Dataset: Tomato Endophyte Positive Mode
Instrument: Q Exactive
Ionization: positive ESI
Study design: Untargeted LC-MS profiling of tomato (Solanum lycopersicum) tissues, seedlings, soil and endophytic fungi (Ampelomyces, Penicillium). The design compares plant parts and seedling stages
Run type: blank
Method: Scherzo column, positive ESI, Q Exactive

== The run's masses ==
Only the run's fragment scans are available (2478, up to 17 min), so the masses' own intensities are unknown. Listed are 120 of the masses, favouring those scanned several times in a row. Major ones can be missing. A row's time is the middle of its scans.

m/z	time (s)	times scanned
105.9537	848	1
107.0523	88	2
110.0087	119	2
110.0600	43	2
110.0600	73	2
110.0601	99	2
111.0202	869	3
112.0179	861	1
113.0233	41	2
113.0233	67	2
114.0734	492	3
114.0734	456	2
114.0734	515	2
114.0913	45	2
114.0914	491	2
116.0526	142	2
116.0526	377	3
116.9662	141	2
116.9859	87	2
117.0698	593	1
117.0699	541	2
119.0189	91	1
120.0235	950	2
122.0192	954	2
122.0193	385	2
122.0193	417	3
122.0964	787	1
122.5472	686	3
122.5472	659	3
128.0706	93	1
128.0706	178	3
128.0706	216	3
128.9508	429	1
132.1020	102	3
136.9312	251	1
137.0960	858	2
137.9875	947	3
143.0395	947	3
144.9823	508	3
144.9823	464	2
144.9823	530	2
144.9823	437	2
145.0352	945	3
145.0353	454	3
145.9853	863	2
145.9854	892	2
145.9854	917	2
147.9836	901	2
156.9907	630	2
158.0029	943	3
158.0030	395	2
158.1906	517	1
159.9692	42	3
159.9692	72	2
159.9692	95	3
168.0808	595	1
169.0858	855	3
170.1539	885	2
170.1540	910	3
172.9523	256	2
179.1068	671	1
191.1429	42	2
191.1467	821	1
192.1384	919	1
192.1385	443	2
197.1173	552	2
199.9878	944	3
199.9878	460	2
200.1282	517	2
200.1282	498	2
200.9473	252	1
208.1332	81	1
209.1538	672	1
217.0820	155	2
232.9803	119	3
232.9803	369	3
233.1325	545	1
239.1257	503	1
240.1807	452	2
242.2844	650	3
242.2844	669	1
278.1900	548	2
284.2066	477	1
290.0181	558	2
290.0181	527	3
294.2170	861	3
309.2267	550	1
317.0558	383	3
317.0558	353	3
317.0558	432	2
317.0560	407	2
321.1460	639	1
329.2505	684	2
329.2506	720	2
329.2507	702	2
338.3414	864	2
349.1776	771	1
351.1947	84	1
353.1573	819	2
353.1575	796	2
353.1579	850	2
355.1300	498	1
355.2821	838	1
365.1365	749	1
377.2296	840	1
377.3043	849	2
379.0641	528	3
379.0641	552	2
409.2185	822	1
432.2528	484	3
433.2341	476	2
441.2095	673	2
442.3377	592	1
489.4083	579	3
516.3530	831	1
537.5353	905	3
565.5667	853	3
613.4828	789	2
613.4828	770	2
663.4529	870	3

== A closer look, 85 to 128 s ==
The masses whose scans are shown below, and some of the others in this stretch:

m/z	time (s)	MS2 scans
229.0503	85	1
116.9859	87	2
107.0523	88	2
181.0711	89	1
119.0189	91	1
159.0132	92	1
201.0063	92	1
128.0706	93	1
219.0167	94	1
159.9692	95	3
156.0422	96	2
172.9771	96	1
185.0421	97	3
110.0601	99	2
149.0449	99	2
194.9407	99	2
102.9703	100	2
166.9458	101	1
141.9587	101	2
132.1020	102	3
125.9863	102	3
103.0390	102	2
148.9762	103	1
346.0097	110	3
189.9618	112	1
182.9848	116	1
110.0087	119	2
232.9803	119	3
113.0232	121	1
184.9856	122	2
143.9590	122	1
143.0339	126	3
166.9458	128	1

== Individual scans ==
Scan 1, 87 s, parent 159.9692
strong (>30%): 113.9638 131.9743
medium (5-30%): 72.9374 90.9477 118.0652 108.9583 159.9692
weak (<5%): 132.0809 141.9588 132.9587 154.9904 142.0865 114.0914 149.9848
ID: Likely inorganic or metal-containing ion.

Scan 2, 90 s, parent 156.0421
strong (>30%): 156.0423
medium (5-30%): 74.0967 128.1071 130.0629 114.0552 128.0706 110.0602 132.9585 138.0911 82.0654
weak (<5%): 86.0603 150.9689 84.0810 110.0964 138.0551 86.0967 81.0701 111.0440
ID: Low-mass fragments fit 111.0440 C6H7O2+. No formula scored well. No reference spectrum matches.

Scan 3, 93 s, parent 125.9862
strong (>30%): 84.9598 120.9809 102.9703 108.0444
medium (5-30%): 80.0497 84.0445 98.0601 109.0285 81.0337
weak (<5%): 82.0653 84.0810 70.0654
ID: Reads as calcium adduct ion (CaC3H4NO2+).

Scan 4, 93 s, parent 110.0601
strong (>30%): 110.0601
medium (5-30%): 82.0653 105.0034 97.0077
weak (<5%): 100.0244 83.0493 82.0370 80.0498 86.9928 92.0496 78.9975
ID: Losses from the precursor: HCN to 83.0493, CO to 82.0653. Assigned ions: 83.0493 C5H7O+, 82.0653 C5H8N+, 80.0498 C5H6N+. Composition C6H8NO+; not identified further.

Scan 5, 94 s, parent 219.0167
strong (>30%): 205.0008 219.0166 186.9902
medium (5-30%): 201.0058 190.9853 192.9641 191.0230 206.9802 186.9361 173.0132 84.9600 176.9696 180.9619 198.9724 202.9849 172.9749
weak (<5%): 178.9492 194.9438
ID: Losses from the precursor: H2O to 201.0058, CO to 191.0230, C2H4 to 190.9853, CH4O to 186.9902. Tentative composition C7H8ClN2O4+.

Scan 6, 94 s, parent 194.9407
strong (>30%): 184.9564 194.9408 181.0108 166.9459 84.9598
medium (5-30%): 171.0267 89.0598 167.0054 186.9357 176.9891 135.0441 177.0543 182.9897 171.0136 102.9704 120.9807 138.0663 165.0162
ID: Losses from the precursor: CO to 166.9459. No formula scored well. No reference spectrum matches.

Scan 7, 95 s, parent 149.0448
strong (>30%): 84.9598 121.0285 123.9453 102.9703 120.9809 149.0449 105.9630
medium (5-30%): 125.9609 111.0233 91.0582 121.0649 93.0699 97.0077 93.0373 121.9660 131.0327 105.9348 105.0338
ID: Tentative composition C5H9O5+. May be an in-source fragment. Some main peaks are unassigned, so the spectrum may be mixed.

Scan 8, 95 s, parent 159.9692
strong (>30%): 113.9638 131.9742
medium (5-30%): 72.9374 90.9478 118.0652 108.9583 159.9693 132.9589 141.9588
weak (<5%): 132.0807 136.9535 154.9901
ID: Likely inorganic or metal-containing ion.

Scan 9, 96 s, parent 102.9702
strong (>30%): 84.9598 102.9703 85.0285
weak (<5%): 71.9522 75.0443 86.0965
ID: Losses from the precursor: H2O to 84.9598. No formula scored well. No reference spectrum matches.

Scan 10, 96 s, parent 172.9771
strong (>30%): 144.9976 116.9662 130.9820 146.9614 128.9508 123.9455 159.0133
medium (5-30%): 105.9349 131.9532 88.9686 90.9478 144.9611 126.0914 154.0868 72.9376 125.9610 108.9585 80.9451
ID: Likely inorganic or metal-containing ion.

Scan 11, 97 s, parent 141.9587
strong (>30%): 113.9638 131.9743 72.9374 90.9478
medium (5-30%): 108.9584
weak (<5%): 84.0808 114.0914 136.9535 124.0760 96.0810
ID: Likely inorganic or metal-containing ion.

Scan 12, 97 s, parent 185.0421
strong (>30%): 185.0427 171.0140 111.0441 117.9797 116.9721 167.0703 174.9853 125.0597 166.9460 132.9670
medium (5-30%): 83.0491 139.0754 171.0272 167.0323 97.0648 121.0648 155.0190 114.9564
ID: Losses from the precursor: H2O to 167.0323. Tentative composition C6H10NaO5+. Some main peaks are unassigned, so the spectrum may be mixed.

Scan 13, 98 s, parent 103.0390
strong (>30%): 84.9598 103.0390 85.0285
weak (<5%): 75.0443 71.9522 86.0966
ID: Losses from the precursor: H2O to 85.0285. Likely formula C4H6O3 ([M+H]+, ion C4H7O3+).

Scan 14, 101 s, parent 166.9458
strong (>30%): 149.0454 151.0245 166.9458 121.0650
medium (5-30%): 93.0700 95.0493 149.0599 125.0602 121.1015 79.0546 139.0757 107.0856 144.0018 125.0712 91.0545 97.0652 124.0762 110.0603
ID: No formula scored well. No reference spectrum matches.

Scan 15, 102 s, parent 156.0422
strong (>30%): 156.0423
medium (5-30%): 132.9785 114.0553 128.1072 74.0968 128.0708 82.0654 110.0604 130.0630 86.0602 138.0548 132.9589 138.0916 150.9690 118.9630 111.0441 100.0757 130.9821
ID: Low-mass fragments fit 111.0441 C6H7O2+. No formula scored well. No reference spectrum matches.

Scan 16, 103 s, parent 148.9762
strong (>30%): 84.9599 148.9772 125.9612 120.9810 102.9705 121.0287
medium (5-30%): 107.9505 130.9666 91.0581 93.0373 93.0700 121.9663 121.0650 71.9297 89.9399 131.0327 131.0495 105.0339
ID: Losses from the precursor: H2O to 130.9666, CO to 120.9810, CH2O2 to 102.9705, CH2O2 + H2O to 84.9599. No formula scored well. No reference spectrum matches.

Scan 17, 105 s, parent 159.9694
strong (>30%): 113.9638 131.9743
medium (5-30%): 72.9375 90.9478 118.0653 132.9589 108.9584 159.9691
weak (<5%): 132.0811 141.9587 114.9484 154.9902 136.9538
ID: Likely inorganic or metal-containing ion.

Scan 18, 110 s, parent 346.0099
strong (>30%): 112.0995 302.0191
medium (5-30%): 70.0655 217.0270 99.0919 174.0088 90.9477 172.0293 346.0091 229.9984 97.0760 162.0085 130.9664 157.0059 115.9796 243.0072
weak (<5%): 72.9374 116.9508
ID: Losses from the precursor: CO2 to 302.0191. Low-mass fragments fit 99.0919 C5H11N2+, 97.0760 C5H9N2+, 70.0655 C4H8N+. Possible markers: 70.0655 (proline immonium). No formula scored well. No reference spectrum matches.

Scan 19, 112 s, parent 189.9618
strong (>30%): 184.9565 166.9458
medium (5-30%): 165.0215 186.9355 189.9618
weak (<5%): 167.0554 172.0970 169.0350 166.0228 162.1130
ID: Likely inorganic or metal-containing ion.

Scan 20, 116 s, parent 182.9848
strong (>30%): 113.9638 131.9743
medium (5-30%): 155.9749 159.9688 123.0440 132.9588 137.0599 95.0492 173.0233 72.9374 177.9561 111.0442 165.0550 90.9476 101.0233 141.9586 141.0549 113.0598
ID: Reads as iron adduct ion (FeC5H7N2O2+).

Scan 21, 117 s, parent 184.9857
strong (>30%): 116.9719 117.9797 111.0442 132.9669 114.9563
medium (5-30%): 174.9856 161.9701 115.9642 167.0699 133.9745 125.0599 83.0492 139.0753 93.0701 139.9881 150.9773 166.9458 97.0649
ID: No formula scored well. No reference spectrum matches.

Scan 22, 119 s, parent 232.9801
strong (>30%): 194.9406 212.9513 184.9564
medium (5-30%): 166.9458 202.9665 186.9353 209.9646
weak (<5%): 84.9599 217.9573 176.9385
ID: Likely inorganic or metal-containing ion.

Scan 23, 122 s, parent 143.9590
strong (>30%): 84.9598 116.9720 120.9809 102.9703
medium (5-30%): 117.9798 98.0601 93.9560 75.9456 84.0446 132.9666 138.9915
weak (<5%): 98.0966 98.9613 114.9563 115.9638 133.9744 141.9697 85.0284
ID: Likely inorganic or metal-containing ion.

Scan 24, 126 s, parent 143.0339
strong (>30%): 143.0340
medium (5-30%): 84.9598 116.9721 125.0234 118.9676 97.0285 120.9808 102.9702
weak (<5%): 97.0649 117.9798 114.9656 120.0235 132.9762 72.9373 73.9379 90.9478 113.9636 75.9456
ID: Losses from the precursor: H2O to 125.0234, CH2O2 to 97.0285. Assigned product ions: 125.0234 C6H5O3+, 97.0285 C5H5O2+. Likely formula C6H6O4 ([M+H]+, ion C6H7O4+).

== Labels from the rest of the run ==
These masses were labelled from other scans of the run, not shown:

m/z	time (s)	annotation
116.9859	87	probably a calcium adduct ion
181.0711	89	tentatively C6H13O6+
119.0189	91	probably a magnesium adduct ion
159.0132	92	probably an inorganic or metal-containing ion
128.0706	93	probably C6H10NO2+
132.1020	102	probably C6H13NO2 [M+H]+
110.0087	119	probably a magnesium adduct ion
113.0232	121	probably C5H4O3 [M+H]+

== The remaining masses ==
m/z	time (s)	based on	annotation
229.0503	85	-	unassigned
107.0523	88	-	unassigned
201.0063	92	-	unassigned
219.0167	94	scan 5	tentatively C7H8ClN2O4+
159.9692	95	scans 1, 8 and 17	probably an inorganic or metal-containing ion
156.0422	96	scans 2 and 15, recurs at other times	unassigned (perhaps background, or a peak's tail)
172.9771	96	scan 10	probably an inorganic or metal-containing ion
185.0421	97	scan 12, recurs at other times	tentatively C6H10NaO5+ (the spectrum may be mixed) (perhaps background, or a peak's tail)
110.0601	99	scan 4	probably C6H8NO+
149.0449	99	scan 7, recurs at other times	tentatively C5H9O5+ (the spectrum may be mixed) (perhaps background, or a peak's tail)
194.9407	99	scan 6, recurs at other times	unassigned (perhaps background, or a peak's tail)
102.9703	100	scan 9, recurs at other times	unassigned (perhaps background, or a peak's tail)
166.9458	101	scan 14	unassigned
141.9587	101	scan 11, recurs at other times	probably an inorganic or metal-containing ion (perhaps background, or a peak's tail)
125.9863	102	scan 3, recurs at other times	probably a calcium adduct ion (perhaps background, or a peak's tail)
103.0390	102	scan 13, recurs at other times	probably C4H6O3 [M+H]+ (perhaps background, or a peak's tail)
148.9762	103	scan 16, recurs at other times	unassigned (perhaps background, or a peak's tail)
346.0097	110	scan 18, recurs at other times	unassigned (perhaps background, or a peak's tail)
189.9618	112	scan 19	probably an inorganic or metal-containing ion
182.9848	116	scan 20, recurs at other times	probably an iron adduct ion (perhaps background, or a peak's tail)
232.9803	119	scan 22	probably an inorganic or metal-containing ion
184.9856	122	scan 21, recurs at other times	unassigned (perhaps background, or a peak's tail)
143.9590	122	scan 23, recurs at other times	probably an inorganic or metal-containing ion (perhaps background, or a peak's tail)
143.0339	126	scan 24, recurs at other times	probably C6H6O4 [M+H]+ (perhaps background, or a peak's tail)
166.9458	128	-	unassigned